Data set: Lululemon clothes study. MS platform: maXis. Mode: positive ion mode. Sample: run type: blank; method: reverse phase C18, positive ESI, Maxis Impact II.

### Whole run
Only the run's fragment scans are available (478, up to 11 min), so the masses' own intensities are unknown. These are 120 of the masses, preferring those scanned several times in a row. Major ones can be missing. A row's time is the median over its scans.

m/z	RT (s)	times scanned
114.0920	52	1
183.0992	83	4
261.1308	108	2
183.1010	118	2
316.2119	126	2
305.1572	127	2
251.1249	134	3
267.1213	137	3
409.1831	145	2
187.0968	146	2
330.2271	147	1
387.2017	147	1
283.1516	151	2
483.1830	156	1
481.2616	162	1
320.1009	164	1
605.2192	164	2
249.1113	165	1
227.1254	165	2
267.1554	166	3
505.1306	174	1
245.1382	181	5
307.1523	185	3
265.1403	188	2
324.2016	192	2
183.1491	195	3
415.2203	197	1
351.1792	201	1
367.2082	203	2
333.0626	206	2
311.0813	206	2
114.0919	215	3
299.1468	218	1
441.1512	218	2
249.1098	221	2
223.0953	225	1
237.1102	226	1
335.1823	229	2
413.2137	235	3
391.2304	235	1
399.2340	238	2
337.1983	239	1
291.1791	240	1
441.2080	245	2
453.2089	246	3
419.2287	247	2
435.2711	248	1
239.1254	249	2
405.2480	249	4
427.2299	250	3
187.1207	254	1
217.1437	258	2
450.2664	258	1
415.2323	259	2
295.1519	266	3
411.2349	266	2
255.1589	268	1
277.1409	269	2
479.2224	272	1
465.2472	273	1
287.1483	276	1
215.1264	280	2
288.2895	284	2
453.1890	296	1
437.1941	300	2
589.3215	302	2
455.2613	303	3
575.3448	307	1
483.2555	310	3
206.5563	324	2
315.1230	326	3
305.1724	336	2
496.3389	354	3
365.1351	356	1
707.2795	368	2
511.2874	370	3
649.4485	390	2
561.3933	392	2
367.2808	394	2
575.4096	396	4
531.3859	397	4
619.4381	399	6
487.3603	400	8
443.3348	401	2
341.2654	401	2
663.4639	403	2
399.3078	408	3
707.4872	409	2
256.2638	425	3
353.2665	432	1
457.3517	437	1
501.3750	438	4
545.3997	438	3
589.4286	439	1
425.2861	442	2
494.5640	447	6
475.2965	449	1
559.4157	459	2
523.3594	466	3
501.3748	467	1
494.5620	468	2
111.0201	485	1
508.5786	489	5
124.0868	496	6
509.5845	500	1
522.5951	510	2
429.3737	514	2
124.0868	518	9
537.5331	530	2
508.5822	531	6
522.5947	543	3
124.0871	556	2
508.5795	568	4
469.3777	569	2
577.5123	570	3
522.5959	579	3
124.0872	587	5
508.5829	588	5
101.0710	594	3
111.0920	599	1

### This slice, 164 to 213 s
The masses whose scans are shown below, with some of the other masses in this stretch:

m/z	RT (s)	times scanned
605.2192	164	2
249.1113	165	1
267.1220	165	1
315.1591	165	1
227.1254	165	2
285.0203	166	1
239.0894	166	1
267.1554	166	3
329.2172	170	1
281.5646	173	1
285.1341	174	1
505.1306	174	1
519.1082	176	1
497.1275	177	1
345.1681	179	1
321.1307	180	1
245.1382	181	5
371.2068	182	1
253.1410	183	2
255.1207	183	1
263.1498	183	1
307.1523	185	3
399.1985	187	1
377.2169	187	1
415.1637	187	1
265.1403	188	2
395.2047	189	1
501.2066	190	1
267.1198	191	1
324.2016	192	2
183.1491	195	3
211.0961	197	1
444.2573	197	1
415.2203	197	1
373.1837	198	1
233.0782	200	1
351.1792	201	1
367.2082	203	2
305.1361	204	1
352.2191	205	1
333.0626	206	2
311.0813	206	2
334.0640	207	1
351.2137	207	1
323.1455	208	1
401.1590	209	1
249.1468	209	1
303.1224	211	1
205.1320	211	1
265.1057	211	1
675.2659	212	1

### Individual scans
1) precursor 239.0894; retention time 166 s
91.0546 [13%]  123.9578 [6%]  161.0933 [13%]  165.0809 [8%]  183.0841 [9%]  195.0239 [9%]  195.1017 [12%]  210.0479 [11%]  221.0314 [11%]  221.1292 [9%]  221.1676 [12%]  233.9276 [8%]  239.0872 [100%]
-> Ion formula probably C10H16NaO5+. Another ion of the same compound would help confirm this.

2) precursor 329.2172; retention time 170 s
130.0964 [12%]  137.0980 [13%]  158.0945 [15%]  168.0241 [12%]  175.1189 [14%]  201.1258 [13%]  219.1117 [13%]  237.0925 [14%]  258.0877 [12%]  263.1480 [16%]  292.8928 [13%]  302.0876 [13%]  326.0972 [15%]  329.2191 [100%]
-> Ion formula probably C15H29N4O4+. This scan alone may not settle the call.

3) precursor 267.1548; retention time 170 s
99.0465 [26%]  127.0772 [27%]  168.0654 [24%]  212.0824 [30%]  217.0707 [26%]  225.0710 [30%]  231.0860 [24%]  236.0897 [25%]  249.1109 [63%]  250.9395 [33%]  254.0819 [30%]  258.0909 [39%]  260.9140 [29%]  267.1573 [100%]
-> Ion formula probably C13H24NaO4+. This scan alone may not settle the call. Some main peaks are unassigned, so the spectrum may be mixed.

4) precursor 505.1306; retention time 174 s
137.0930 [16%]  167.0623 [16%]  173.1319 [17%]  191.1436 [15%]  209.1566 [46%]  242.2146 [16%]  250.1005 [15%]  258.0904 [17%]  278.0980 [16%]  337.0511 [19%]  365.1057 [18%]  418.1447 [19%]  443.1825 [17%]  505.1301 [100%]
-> Ion formula C22H26NaO12+; adduct and structure open. Another ion of the same compound would help confirm this.

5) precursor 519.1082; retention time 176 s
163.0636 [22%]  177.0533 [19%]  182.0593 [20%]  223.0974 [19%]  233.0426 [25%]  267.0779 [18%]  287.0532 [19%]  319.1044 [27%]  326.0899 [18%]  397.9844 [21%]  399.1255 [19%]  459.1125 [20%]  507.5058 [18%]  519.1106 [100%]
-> Ion formula probably C22H24NaO13+. Another ion of the same compound would help confirm this.

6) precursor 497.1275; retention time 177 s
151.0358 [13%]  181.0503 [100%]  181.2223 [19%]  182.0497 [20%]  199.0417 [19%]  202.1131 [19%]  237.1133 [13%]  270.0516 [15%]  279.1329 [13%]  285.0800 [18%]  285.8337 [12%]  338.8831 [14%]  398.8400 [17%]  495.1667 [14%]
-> Ion formula C22H25O13+; adduct and structure open. This scan alone may not settle the call. Some main peaks are unassigned, so the spectrum may be mixed.

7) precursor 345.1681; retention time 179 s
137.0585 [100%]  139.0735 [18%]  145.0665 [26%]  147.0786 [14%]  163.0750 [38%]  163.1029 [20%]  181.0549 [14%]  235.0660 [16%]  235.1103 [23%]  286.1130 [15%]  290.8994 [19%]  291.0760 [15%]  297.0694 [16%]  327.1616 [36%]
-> Ion C20H25O5+, likely [M+H]+ of C20H24O5; structure open. Some main peaks are unassigned, so the spectrum may be mixed.

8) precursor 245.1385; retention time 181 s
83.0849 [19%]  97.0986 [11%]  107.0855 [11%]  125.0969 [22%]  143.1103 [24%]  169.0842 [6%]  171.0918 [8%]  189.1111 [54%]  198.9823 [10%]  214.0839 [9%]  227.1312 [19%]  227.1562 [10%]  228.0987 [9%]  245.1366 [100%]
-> Ion formula probably C12H21O5+.

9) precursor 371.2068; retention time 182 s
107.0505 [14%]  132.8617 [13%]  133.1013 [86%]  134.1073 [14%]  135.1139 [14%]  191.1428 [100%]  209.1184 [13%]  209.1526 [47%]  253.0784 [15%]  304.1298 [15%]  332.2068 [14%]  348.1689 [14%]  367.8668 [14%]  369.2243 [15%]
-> Ion formula probably C19H31O7+. (p = 0.60)

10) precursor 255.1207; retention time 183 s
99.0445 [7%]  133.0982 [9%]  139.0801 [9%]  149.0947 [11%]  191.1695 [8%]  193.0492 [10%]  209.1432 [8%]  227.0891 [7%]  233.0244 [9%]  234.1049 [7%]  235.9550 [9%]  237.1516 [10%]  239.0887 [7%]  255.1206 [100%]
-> Ion formula probably C11H20NaO5+. Another ion of the same compound would help confirm this.

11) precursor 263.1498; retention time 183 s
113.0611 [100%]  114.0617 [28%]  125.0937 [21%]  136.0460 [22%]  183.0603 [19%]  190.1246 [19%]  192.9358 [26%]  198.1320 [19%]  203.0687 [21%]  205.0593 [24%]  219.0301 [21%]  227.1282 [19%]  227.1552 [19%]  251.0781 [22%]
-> Ion formula probably C12H23O6+. This scan alone may not settle the call. Some main peaks are unassigned, so the spectrum may be mixed.

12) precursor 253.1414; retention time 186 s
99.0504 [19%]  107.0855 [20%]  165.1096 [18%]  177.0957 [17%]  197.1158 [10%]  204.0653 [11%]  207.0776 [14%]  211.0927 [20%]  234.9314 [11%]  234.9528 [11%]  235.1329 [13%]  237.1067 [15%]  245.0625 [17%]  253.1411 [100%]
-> Ion formula probably C12H22NaO4+. This scan alone may not settle the call.

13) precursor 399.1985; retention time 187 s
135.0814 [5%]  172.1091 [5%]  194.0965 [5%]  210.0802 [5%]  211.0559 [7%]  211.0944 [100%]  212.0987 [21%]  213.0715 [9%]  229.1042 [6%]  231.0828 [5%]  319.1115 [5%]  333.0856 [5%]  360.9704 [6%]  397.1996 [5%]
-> Tentatively Azelaic acid, O=C(O)CCCCCCCC(=O)O (C9H16O4, [2M+Na]+). (p = 0.62) Likely class: Fatty Acyls. Another ion of the same compound would help confirm this.

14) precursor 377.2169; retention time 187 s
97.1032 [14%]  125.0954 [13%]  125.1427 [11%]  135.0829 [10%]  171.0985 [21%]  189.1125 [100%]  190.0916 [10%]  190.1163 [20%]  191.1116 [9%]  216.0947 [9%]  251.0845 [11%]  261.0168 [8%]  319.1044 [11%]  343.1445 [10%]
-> Elutes with scan 13, and the two masses fit one molecule, C9H16O4, as [2M+Na]+ there and [2M+H]+ here. Likely Azelaic acid, O=C(O)CCCCCCCC(=O)O (C9H16O4, [2M+H]+). (p = 0.77) Likely class: Fatty Acyls. Another ion of the same compound would help confirm this.

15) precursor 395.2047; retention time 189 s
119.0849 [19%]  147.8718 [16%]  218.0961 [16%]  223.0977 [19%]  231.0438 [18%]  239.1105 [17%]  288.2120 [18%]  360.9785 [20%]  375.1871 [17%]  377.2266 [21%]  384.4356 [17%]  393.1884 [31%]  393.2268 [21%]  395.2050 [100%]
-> Ion formula C19H32NaO7+; adduct and structure open. Another ion of the same compound would help confirm this. Some main peaks are unassigned, so the spectrum may be mixed.

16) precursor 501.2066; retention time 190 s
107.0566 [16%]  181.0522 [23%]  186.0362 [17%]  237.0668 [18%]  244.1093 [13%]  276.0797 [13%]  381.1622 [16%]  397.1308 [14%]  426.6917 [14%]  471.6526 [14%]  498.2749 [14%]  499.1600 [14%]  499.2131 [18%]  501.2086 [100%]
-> Ion formula probably C25H34NaO9+. Another ion of the same compound would help confirm this.

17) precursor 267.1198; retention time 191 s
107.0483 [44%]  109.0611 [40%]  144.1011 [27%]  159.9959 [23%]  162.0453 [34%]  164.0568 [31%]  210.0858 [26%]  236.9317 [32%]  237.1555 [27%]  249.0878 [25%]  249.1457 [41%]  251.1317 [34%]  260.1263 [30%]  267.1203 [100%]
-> Ion formula C12H20NaO5+; adduct and structure open. Another ion of the same compound would help confirm this.

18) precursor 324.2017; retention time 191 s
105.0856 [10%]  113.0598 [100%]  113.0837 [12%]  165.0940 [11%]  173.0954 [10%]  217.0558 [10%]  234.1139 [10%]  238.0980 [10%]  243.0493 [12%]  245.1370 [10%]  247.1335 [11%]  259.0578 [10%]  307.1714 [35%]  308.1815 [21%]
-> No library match. Ranked ion formulas (unconfirmed): C18H30NO2S+, score 0.12.

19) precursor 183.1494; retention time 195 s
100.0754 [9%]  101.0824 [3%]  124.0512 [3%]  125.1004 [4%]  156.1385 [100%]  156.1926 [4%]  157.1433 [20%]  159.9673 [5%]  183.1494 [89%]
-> Ion C10H19N2O+, likely [M+H]+ of C10H18N2O; structure open. This scan alone may not settle the call. (p = 0.89)

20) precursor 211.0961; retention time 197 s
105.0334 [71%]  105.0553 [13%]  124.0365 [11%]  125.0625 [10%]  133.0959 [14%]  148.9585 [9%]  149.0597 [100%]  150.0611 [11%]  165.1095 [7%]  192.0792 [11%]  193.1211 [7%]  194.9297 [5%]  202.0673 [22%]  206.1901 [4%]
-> Ion C11H15O4+, likely [M+H]+ of C11H14O4; structure open. (p = 0.82). Likely class: Benzene and substituted derivatives.
Ranked candidates for C11H14O4 [M+H]+: 2-(2-Hydroxyethoxy)ethyl benzoate, O=C(OCCOCCO)c1ccccc1: 0.48; 2-(methoxymethoxy)ethyl benzoate, COCOCCOC(=O)c1ccccc1: 0.08; not listed: 0.44

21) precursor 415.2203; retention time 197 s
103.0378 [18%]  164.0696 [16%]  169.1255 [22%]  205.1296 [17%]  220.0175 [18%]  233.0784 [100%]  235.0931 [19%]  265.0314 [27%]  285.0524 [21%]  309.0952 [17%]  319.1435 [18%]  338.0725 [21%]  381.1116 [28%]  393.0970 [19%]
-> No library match. No formula scored well. Small ions: 103.0378 C4H7O3+.

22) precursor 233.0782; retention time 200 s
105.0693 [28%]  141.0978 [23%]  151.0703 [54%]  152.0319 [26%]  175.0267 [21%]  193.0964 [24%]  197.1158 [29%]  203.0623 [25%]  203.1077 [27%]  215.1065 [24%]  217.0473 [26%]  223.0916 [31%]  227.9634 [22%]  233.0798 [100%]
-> Appears at about the same time as scan 20, and the two masses fit one molecule, C11H14O4, as [M+H]+ there and [M+Na]+ here. The ion is then C11H14NaO4+.

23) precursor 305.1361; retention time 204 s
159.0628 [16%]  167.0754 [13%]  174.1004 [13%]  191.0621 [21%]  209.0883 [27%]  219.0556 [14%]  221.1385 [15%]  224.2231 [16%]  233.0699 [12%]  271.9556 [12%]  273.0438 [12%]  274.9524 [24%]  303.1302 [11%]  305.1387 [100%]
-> Ion formula probably C15H22NaO5+. Another ion of the same compound would help confirm this.

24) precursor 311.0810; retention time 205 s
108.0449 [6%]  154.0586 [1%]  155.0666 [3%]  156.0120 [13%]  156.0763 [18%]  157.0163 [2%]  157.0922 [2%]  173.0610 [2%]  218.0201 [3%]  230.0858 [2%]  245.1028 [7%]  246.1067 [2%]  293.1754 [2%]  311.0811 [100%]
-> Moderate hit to Sulfadimethoxine, COc1cc(NS(=O)(=O)c2ccc(N)cc2)nc(OC)n1; C12H14N4O4S as [M+H]+. The formula is firmer than the structure. Alternative with the same formula: Sulfadoxine (COc1ncnc(NS(=O)(=O)c2ccc(N)cc2)c1OC).

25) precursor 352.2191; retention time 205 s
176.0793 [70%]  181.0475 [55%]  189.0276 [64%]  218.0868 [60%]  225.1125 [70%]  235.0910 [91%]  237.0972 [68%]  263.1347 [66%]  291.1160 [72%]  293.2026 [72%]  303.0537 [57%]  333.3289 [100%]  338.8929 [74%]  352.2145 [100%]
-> Ion formula probably C20H31O5+. What was isolated is the M+1 isotope of that ion.

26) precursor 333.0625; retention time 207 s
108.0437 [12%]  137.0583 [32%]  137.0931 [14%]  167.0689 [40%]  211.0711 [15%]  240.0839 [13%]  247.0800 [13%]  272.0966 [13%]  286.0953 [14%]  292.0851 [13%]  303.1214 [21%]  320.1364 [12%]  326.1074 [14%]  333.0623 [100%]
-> Comes out with scan 24, and the two masses fit one molecule, C12H14N4O4S, as [M+H]+ there and [M+Na]+ here. The ion is then C12H14N4NaO4S+.

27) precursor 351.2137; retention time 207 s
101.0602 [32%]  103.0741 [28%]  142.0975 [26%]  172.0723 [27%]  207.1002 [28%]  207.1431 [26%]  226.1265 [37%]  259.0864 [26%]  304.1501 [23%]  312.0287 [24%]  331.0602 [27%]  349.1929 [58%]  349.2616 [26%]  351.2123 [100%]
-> Ion formula probably C20H31O5+. This scan alone may not settle the call. Some main peaks are unassigned, so the spectrum may be mixed.

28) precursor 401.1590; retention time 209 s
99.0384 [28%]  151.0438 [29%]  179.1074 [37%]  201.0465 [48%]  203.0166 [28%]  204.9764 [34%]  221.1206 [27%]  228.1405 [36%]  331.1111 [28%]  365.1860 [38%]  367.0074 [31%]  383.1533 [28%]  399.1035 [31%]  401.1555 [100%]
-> Ion formula probably C22H25O7+. This scan alone may not settle the call. Some main peaks are unassigned, so the spectrum may be mixed.

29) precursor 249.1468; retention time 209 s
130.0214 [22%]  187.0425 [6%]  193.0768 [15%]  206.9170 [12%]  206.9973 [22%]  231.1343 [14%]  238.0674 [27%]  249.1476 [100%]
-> Ion formula probably C13H22NaO3+. Another ion of the same compound would help confirm this.

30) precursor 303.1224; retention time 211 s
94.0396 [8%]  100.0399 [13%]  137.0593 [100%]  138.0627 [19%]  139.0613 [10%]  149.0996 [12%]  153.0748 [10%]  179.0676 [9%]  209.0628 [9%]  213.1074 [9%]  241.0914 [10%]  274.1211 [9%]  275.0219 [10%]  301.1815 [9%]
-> Ion formula probably C17H19O5+. (p = 0.58)

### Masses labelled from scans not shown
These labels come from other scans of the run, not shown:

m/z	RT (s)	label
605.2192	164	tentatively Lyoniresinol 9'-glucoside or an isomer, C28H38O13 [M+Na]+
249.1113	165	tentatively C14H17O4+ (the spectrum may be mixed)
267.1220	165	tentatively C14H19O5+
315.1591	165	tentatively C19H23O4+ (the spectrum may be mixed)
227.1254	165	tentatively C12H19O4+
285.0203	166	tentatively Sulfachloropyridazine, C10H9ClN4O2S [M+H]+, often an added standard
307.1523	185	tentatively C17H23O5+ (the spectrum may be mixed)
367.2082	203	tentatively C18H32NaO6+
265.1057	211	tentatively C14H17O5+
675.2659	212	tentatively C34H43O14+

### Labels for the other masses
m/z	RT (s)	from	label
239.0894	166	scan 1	tentatively C10H16NaO5+
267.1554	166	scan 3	tentatively C13H24NaO4+ (the spectrum may be mixed)
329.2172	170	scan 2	tentatively C15H29N4O4+
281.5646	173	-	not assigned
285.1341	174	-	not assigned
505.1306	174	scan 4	probably C22H26NaO12+
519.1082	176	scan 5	tentatively C22H24NaO13+
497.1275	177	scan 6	probably C22H25O13+ (the spectrum may be mixed)
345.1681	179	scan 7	probably C20H24O5 [M+H]+ (the spectrum may be mixed)
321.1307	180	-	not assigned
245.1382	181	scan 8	tentatively C12H21O5+
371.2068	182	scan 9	tentatively C19H31O7+
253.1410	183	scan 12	tentatively C12H22NaO4+
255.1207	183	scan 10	tentatively C11H20NaO5+
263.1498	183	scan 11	tentatively C12H23O6+ (the spectrum may be mixed)
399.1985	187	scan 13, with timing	probably [2M+Na]+ of the molecule that gives 377.2169 (likely Azelaic acid)
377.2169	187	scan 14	likely Azelaic acid, C9H16O4 [2M+H]+
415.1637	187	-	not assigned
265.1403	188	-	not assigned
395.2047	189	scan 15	probably C19H32NaO7+ (the spectrum may be mixed)
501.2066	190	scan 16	tentatively C25H34NaO9+
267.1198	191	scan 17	probably C12H20NaO5+
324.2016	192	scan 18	not assigned
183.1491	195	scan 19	probably C10H18N2O [M+H]+
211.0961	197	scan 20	probably C11H14O4 [M+H]+
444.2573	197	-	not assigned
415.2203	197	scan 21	not assigned
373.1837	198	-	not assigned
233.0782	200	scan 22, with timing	probably [M+Na]+ of the molecule that gives 211.0961 (C11H14O4)
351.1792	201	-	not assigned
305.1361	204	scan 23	tentatively C15H22NaO5+
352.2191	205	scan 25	perhaps an isotope peak of C20H31O5+
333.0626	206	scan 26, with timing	probably [M+Na]+ of the molecule that gives 311.0813 (tentatively Sulfadimethoxine or an isomer), often an added standard
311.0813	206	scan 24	tentatively Sulfadimethoxine or an isomer, C12H14N4O4S [M+H]+, often an added standard
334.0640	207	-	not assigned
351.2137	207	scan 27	tentatively C20H31O5+ (the spectrum may be mixed)
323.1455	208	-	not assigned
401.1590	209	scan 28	tentatively C22H25O7+ (the spectrum may be mixed)
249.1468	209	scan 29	tentatively C13H22NaO3+
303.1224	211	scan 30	tentatively C17H19O5+
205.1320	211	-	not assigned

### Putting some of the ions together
- At 187 s, 2 masses probably come from one molecule, likely Azelaic acid (C9H16O4): 377.2169 [2M+H]+ and 399.1985 [2M+Na]+.
- At 197 s, 2 masses probably come from one molecule, C11H14O4: 211.0961 [M+H]+ and 233.0782 [M+Na]+.
- At 206 s, 2 masses probably come from one molecule, tentatively Sulfadimethoxine or an isomer (C12H14N4O4S), often an added standard: 311.0813 [M+H]+ and 333.0626 [M+Na]+.